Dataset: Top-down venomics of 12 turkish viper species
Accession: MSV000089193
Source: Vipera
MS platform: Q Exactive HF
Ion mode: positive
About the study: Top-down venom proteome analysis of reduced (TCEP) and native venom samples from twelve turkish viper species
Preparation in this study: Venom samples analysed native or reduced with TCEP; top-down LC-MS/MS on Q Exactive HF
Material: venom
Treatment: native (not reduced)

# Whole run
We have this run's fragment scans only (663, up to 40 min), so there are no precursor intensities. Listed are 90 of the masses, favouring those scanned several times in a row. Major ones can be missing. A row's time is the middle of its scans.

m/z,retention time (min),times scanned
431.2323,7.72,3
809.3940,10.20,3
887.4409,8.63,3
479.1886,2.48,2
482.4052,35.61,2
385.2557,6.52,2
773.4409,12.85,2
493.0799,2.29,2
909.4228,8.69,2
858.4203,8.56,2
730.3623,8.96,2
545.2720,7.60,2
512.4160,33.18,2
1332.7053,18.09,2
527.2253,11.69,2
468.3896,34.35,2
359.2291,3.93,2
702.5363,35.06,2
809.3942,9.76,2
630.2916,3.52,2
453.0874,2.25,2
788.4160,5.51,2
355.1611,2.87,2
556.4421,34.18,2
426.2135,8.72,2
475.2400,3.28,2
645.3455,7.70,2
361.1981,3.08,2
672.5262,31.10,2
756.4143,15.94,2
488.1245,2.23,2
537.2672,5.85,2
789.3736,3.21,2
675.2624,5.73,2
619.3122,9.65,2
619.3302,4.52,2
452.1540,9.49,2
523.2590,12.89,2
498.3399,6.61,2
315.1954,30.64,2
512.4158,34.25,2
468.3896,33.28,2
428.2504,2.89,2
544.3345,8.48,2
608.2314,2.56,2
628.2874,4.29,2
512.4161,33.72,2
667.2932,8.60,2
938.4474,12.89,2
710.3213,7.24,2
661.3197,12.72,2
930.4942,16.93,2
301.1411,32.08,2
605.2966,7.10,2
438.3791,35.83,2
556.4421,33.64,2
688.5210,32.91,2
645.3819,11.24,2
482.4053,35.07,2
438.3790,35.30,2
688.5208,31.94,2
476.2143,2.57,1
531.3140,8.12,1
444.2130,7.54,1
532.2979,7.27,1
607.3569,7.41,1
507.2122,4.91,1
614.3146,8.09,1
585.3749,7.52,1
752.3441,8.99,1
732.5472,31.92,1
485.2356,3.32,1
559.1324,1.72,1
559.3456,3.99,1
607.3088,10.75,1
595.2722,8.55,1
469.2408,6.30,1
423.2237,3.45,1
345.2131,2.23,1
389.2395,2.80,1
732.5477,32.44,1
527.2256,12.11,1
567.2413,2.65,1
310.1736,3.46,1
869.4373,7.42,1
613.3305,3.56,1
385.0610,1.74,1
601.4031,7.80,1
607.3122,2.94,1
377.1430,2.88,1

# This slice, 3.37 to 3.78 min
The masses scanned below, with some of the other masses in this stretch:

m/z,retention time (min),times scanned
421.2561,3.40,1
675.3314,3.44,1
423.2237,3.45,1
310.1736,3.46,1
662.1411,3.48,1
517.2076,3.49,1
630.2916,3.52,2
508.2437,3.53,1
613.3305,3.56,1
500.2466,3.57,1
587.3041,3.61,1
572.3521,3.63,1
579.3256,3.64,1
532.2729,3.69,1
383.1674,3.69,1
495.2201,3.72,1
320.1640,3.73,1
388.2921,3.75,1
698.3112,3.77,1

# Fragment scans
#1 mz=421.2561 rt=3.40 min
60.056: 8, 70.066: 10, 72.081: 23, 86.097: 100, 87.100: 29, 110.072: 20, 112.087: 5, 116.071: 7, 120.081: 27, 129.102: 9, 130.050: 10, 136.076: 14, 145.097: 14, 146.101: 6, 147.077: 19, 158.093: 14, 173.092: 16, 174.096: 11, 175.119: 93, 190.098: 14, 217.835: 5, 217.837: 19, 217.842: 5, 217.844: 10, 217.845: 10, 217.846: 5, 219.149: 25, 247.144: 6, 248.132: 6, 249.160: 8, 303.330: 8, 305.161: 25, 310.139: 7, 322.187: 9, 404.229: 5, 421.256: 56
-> Low-mass fragments fit 173.092 C7H13N2O3+, 158.093 C6H12N3O2+, 147.077 C5H11N2O3+, 145.097 C6H13N2O2+, 136.076 C8H10NO+, 130.050 C5H8NO3+, 129.102 C6H13N2O+, 120.081 C8H10N+, 116.071 C5H10NO2+, 112.087 C5H10N3+, 110.072 C5H8N3+, 86.097 C5H12N+, 72.081 C4H10N+, 70.066 C4H8N+. Commonly read as 120.081 (phenylalanine immonium), 110.072 (histidine immonium), 86.097 (leucine or isoleucine immonium), though other structures fit. Formula candidates: C20H33N6O4+ 0.40.

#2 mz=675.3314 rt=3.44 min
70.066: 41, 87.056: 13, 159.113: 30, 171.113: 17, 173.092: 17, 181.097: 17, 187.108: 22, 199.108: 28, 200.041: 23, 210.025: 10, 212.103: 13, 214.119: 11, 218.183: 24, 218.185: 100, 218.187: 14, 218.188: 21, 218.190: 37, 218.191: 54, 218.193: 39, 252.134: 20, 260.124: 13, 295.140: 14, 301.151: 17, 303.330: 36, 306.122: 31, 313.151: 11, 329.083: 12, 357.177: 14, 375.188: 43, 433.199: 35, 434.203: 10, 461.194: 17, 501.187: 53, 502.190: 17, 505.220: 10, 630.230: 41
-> Low-mass fragments fit 173.092 C7H13N2O3+, 87.056 C3H7N2O+, 70.066 C4H8N+. Commonly read as 70.066 (proline immonium), though other structures fit.

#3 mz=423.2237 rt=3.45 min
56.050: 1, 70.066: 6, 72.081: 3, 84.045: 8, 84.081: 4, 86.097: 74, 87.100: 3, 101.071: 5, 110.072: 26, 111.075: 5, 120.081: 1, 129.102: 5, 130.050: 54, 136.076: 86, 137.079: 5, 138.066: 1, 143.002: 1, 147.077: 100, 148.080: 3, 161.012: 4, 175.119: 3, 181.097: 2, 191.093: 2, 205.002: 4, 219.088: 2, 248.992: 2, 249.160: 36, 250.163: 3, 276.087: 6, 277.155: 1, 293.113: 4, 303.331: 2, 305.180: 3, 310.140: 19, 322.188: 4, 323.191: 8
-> Tentatively Tyr-Leu-Gln, CC(C)CC(NC(=O)C(N)Cc1ccc(O)cc1)C(=O)NC(CCC(N)=O)C(=O)O or a related isomer (C20H30N4O6, [M+H]+). Estimated probability 0.52. Likely class: Polypeptides.
Assigned peaks:
- 70.066 C4H8N+
- 84.045 C4H6NO+
- 84.081 C5H10N+
- 86.097 C5H12N+
- 101.071 C4H9N2O+
- 110.072 C5H8N3+
- 129.102 C6H13N2O+
- 130.050 C5H8NO3+
- 136.076 C8H10NO+
- 147.077 C5H11N2O3+
- 249.160 C14H21N2O2+ (C6H10N2O4 lost)
- 276.087 C14H14NO5+ (C6H17N3O lost)
- 293.113 C14H17N2O5+ (C6H14N2O lost)
- 310.140 C14H20N3O5+ (C6H11NO lost)
Structure candidates for C20H30N4O6 [M+H]+, most likely first:
- 18% Tyr-Leu-Gln, CC(C)CC(NC(=O)C(N)Cc1ccc(O)cc1)C(=O)NC(CCC(N)=O)C(=O)O
- 82% other

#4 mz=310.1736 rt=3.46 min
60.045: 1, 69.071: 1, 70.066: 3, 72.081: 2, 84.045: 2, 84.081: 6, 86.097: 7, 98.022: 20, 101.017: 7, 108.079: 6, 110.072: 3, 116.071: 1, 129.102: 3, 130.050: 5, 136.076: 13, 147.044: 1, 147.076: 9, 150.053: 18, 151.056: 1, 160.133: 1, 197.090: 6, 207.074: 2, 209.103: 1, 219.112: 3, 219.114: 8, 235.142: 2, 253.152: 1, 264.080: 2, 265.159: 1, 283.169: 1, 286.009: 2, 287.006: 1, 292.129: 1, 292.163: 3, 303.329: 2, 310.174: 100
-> Ion formula probably C13H25N3NaO4+. Estimated probability 0.54.
Assigned peaks:
- 60.045 C2H6NO+
- 70.066 C4H8N+
- 72.081 C4H10N+
- 84.045 C4H6NO+
- 84.081 C5H10N+
- 86.097 C5H12N+
- 98.022 C2H5NNaO2+
- 108.079 C5H11NNa+
- 110.072 C5H8N3+
- 129.102 C6H13N2O+ (C7H12NNaO3 lost)
- 130.050 C5H8NO3+ (C8H17N2NaO lost)
- 136.076 C8H10NO+
- 147.044 C9H7O2+
- 147.076 C5H11N2O3+ (C8H14NNaO lost)
- 150.053 C6H9NNaO2+ (C7H16N2O2 lost)
- 197.090 C7H14N2NaO3+ (C6H11NO lost)
- 207.074 C8H12N2NaO3+ (C5H13NO lost)
- 219.112 C10H16N2NaO2+ (C3H9NO2 lost)
- 219.114 C12H15N2O2+
- 235.142 C11H20N2NaO2+ (C2H5NO2 lost)
- 253.152 C11H22N2NaO3+ (C2H3NO lost)
- 292.163 C13H23N3NaO3+ (H2O lost)
- 310.174 C13H25N3NaO4+ (precursor)

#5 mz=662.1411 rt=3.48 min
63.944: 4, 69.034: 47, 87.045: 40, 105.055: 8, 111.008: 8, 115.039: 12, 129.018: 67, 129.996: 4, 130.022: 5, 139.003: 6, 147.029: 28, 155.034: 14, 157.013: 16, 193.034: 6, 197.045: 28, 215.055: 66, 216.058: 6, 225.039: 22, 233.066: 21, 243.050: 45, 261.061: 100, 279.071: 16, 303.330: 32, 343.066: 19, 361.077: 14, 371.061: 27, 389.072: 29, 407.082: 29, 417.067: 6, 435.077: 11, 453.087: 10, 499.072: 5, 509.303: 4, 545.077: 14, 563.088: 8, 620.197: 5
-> C22H32NO22+; most likely C22H28O22 as [M+NH4]+. No structure assigned. Estimated probability 0.80. Likely class: Carboxylic acids and derivatives.
Assigned peaks:
- 69.034 C4H5O+
- 87.045 C4H7O2+
- 105.055 C4H9O3+
- 111.008 C5H3O3+
- 115.039 C5H7O3+
- 129.018 C5H5O4+
- 147.029 C5H7O5+
- 155.034 C7H7O4+
- 157.013 C6H5O5+
- 193.034 C6H9O7+
- 197.045 C9H9O5+
- 215.055 C9H11O6+
- 225.039 C10H9O6+
- 233.066 C9H13O7+
- 243.050 C10H11O7+
- 261.061 C10H13O8+
- 279.071 C10H15O9+
- 343.066 C14H15O10+
- 361.077 C14H17O11+
- 371.061 C15H15O11+
- 389.072 C15H17O12+
- 407.082 C15H19O13+
- 417.067 C16H17O13+
- 435.077 C16H19O14+
- 453.087 C16H21O15+
- 499.072 C20H19O15+
- 545.077 C21H21O17+
- 563.088 C21H23O18+
Structure candidates for C22H28O22 [M+NH4]+, most likely first:
- 12% O=C(O)CC(O)(CC(=O)OCC(O)C(COC(=O)CC(O)(CC(=O)O)C(=O)O)OC(=O)CC(O)(CC(=O)O)C(=O)O)C(=O)O (in silico)
- 3% O=C(O)CC(O)(CC(=O)OCC(OC(=O)CC(O)(CC(=O)O)C(=O)O)C(CO)OC(=O)CC(O)(CC(=O)O)C(=O)O)C(=O)O (in silico)
- 85% other

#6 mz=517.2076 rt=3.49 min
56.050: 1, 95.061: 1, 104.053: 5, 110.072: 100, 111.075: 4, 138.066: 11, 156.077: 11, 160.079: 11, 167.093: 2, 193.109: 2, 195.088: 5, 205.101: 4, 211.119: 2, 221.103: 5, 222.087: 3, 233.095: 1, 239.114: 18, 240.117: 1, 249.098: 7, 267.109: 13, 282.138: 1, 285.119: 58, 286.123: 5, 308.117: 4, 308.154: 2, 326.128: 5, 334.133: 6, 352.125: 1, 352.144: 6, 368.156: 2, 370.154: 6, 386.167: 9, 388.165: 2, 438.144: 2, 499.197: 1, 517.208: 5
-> C20H33N6O8S+; most likely C20H32N6O8S as [M+H]+. No structure assigned. Estimated probability 1.00.
Assigned peaks:
- 104.053 C4H10NS+
- 110.072 C5H8N3+
- 138.066 C6H8N3O+
- 156.077 C6H10N3O2+
- 160.079 C7H14NOS+
- 517.208 C20H33N6O8S+ (precursor)
Structure candidates for C20H32N6O8S [M+H]+, most likely first:
- 10% CSCCC(N)C(=O)NC(C(=O)NC(Cc1cnc[nH]1)C(=O)NC(CCC(=O)O)C(=O)O)C(C)O (in silico)
- 90% other

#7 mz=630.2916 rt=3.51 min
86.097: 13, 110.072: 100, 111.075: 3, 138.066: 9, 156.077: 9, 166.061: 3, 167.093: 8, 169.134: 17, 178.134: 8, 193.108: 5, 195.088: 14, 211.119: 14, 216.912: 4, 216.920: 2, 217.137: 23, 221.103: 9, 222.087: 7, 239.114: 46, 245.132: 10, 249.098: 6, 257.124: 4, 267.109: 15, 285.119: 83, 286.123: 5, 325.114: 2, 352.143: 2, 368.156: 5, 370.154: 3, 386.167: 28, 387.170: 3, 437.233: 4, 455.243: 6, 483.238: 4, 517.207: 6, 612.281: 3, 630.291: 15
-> C26H44N7O9S+; most likely C26H43N7O9S as [M+H]+. No structure assigned. Estimated probability 1.00. Likely class: Polypeptides.
Assigned peaks:
- 86.097 C5H12N+
- 110.072 C5H8N3+
- 138.066 C6H8N3O+
- 156.077 C6H10N3O2+
- 169.134 C9H17N2O+
- 178.134 C10H16N3+
- 217.137 C10H21N2OS+
- 222.087 C10H12N3O3+
- 245.132 C11H21N2O2S+
- 517.207 C20H33N6O8S+ (C6H11NO lost)
- 630.291 C26H44N7O9S+ (precursor)

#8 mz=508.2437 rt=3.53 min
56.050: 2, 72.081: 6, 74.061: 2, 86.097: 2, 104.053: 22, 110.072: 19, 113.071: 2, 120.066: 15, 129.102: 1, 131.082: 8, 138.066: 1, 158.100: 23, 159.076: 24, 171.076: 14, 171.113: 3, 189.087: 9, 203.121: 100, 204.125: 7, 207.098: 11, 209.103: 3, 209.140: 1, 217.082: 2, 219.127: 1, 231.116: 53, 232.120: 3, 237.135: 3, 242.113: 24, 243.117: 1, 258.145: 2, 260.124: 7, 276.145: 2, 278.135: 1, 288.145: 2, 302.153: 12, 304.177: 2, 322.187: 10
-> Low-mass fragments fit 171.076 C7H11N2O3+, 159.076 C6H11N2O3+, 131.082 C5H11N2O2+, 120.066 C4H10NO3+, 110.072 C5H8N3+, 72.081 C4H10N+. Commonly read as 110.072 (histidine immonium), though other structures fit.

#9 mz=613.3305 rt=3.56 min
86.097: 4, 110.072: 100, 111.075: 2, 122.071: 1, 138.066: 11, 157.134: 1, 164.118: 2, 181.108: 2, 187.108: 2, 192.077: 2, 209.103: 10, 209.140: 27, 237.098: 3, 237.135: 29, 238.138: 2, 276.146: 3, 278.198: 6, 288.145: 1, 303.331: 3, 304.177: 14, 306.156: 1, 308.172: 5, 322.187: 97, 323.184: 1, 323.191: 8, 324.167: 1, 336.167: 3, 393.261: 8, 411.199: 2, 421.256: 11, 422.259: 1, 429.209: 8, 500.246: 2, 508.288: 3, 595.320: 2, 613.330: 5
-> Low-mass fragments fit 138.066 C6H8N3O+, 110.072 C5H8N3+. Commonly read as 110.072 (histidine immonium), though other structures fit.

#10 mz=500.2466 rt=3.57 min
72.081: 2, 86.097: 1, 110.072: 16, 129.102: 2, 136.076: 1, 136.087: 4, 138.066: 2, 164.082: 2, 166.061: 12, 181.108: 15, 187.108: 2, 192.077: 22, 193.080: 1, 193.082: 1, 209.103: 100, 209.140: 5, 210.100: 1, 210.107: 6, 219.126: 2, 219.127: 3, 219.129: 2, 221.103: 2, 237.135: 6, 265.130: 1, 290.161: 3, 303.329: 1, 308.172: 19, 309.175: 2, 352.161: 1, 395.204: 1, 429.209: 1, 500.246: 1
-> Low-mass fragments fit 166.061 C7H8N3O2+, 110.072 C5H8N3+. Commonly read as 110.072 (histidine immonium), though other structures fit.

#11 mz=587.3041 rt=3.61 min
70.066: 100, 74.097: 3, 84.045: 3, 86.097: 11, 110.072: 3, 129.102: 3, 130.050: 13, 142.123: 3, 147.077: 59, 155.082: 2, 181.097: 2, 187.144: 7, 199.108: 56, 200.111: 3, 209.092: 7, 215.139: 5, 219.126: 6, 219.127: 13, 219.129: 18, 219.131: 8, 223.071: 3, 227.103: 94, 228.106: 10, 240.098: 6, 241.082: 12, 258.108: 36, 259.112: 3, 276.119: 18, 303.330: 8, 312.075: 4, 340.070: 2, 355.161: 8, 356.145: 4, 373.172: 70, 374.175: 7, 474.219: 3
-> Ion formula probably C25H43N6O10+. Estimated probability 0.54.
Assigned peaks:
- 70.066 C4H8N+
- 86.097 C5H12N+
- 130.050 C5H8NO3+
- 147.077 C5H11N2O3+
- 187.144 C9H19N2O2+
- 199.108 C9H15N2O3+
- 209.092 C10H13N2O3+
- 215.139 C10H19N2O3+
- 227.103 C10H15N2O4+
- 240.098 C10H14N3O4+
- 241.082 C10H13N2O5+
- 258.108 C10H16N3O5+
- 355.161 C14H27O10+
- 373.172 C15H25N4O7+

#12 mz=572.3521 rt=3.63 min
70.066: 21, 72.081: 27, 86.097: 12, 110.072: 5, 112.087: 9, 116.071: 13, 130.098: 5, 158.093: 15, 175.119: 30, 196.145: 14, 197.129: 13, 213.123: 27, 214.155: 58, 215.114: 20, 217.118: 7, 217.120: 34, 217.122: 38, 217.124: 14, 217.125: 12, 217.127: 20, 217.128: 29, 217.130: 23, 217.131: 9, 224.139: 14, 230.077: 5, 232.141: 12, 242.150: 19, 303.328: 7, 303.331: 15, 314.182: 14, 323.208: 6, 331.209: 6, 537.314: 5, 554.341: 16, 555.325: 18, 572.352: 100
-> Low-mass fragments fit 158.093 C6H12N3O2+, 130.098 C5H12N3O+, 116.071 C5H10NO2+, 112.087 C5H10N3+, 110.072 C5H8N3+, 86.097 C5H12N+, 72.081 C4H10N+, 70.066 C4H8N+. Commonly read as 86.097 (leucine or isoleucine immonium), 70.066 (proline immonium), though other structures fit.

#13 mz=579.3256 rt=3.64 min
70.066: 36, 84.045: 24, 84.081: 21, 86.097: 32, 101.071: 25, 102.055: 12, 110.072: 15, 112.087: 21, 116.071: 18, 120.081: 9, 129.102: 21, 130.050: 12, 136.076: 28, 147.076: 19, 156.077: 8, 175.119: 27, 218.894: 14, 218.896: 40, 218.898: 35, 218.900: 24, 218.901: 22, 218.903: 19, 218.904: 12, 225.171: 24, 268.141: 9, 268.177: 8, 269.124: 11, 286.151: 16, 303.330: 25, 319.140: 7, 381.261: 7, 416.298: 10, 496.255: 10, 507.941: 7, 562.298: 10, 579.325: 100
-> Low-mass fragments fit 156.077 C6H10N3O2+, 147.076 C5H11N2O3+, 136.076 C8H10NO+, 130.050 C5H8NO3+, 129.102 C6H13N2O+, 120.081 C8H10N+, 116.071 C5H10NO2+, 112.087 C5H10N3+, 110.072 C5H8N3+, 102.055 C4H8NO2+, 101.071 C4H9N2O+, 86.097 C5H12N+, 84.081 C5H10N+, 84.045 C4H6NO+, 70.066 C4H8N+. Commonly read as 136.076 (tyrosine immonium), 120.081 (phenylalanine immonium), 110.072 (histidine immonium), though other structures fit.

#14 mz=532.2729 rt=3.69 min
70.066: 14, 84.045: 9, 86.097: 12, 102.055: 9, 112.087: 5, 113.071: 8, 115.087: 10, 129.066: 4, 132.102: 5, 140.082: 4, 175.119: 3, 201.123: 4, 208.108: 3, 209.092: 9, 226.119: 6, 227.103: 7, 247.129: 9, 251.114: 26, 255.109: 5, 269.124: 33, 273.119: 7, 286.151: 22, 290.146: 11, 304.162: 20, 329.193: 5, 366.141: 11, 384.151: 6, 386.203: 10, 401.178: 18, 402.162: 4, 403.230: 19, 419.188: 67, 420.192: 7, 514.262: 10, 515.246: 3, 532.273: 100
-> C21H38N7O9+ fits the precursor's mass; [M+H]+ of C21H37N7O9. Structure not assigned.
Assigned peaks:
- 70.066 C4H8N+
- 84.045 C4H6NO+
- 86.097 C5H12N+
- 102.055 C4H8NO2+
- 112.087 C5H10N3+
- 113.071 C5H9N2O+
- 115.087 C5H11N2O+
- 129.066 C5H9N2O2+
- 132.102 C6H14NO2+
- 140.082 C6H10N3O+
- 175.119 C6H15N4O2+
- 201.123 C9H17N2O3+
- 208.108 C10H14N3O2+
- 209.092 C10H13N2O3+
- 226.119 C10H16N3O3+
- 227.103 C10H15N2O4+
- 247.129 C10H19N2O5+
- 290.146 C10H20N5O5+
- 304.162 C11H22N5O5+
- 366.141 C12H22N4O9+•
- 384.151 C15H22N5O7+ (C6H16N2O2 lost)
- 386.203 C16H28N5O6+ (C5H10N2O3 lost)
- 401.178 C15H25N6O7+ (C6H13NO2 lost)
- 402.162 C15H24N5O8+ (C6H14N2O lost)
- 403.230 C16H31N6O6+ (C5H7NO3 lost)
- 419.188 C15H27N6O8+ (C6H11NO lost)
- 514.262 C21H36N7O8+ (H2O lost)
- 515.246 C21H35N6O9+ (NH3 lost)
- 532.273 C21H38N7O9+ (precursor)

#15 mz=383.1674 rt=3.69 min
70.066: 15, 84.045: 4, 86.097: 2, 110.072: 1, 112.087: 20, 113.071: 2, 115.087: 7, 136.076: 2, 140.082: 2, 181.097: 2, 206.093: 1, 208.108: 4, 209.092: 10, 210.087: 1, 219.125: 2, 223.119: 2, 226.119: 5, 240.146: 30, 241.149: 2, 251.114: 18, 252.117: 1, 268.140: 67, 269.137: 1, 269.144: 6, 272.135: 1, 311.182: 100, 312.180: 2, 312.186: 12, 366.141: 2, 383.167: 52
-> Low-mass fragments fit 115.087 C5H11N2O+, 112.087 C5H10N3+, 70.066 C4H8N+. Formula candidates: C15H23N6O6+ 0.28; C14H27N2O10+ 0.08.

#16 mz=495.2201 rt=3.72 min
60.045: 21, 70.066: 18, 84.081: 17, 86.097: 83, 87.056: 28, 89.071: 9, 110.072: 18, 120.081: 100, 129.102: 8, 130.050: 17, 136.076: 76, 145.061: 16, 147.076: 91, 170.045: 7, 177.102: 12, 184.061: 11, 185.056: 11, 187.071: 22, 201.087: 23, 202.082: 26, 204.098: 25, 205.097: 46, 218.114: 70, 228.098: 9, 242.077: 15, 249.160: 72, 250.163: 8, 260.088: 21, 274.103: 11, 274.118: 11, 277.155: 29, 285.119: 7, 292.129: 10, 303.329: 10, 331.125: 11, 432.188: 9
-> Low-mass fragments fit 147.076 C5H11N2O3+, 145.061 C5H9N2O3+, 130.050 C5H8NO3+, 129.102 C6H13N2O+, 120.081 C8H10N+, 110.072 C5H8N3+, 89.071 C3H9N2O+, 87.056 C3H7N2O+, 86.097 C5H12N+, 84.081 C5H10N+, 70.066 C4H8N+, 60.045 C2H6NO+. Commonly read as 120.081 (phenylalanine immonium), 110.072 (histidine immonium), 84.081 (lysine or pipecolate immonium), though other structures fit. Formula candidates: C21H31N6O8+ 0.08.

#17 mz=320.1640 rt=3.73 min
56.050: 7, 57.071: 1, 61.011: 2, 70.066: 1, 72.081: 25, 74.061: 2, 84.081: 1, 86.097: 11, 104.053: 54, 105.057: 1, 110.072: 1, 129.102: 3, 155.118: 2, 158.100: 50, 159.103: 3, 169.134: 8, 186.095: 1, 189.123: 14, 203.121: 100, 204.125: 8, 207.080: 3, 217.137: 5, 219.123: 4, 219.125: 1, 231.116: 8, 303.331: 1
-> C13H26N3O4S+; most likely C13H25N3O4S as [M+H]+. No structure assigned. Estimated probability 0.98.
Assigned peaks:
- 56.050 C3H6N+
- 72.081 C4H10N+
- 86.097 C5H12N+
- 104.053 C4H10NS+
- 158.100 C8H16NS+ (C5H10N2O4 lost)
- 169.134 C9H17N2O+ (C4H9NO3S lost)
- 189.123 C8H17N2O3+ (C5H9NOS lost)
- 203.121 C9H19N2OS+ (C4H7NO3 lost)
- 217.137 C10H21N2OS+ (C3H5NO3 lost)
- 231.116 C10H19N2O2S+ (C3H7NO2 lost)
Structure candidates for C13H25N3O4S [M+H]+, most likely first:
- 43% Met-Val-Ala, CSCCC(N)C(=O)NC(C(=O)NC(C)C(=O)O)C(C)C
- 57% other

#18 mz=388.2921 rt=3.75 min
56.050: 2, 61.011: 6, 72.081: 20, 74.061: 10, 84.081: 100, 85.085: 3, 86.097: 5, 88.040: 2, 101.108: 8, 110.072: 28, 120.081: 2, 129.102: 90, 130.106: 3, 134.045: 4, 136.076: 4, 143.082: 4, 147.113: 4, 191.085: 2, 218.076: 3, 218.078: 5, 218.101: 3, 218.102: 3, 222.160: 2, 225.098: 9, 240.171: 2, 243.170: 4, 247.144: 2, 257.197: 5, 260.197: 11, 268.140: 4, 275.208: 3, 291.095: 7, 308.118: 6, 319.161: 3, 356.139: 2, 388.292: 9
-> Ion formula probably C18H38N5O4+. Estimated probability 0.57.
Assigned peaks:
- 72.081 C4H10N+
- 74.061 C3H8NO+
- 84.081 C5H10N+
- 86.097 C5H12N+
- 101.108 C5H13N2+
- 110.072 C5H8N3+
- 129.102 C6H13N2O+
- 143.082 C6H11N2O2+
- 147.113 C6H15N2O2+
- 243.170 C12H23N2O3+ (C6H15N3O lost)
- 257.197 C12H25N4O2+ (C6H13NO2 lost)
- 260.197 C12H26N3O3+ (C6H12N2O lost)
- 388.292 C18H38N5O4+ (precursor)
Structure candidates for C18H37N5O4 [M+H]+, most likely first:
- 19% Lys-Lys-Leu, CC(C)CC(NC(=O)C(CCCCN)NC(=O)C(N)CCCCN)C(=O)O
- 7% Lys-Lys-Ile, CCC(C)C(NC(=O)C(CCCCN)NC(=O)C(N)CCCCN)C(=O)O
- 5% lysylisoleucyllysine, CCC(C)C(NC(=O)C(N)CCCCN)C(=O)NC(CCCCN)C(=O)O
- 4% lysylleucyllysine, CC(C)CC(NC(=O)C(N)CCCCN)C(=O)NC(CCCCN)C(=O)O
- 65% other

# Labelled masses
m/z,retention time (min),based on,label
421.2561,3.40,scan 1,no label
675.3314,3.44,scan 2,no label
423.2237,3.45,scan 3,"tentatively Tyr-Leu-Gln or an isomer, C20H30N4O6 [M+H]+"
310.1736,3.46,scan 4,tentatively C13H25N3NaO4+
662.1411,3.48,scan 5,probably C22H28O22 [M+NH4]+
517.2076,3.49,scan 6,probably C20H32N6O8S [M+H]+
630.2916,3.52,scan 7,probably C26H43N7O9S [M+H]+
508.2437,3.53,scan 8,no label
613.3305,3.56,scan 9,no label
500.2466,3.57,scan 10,no label
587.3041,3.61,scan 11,tentatively C25H43N6O10+
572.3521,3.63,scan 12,no label
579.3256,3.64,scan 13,no label
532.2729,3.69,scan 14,probably C21H37N7O9 [M+H]+
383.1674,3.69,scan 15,no label
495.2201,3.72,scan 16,no label
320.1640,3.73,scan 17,probably C13H25N3O4S [M+H]+
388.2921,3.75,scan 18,tentatively C18H38N5O4+
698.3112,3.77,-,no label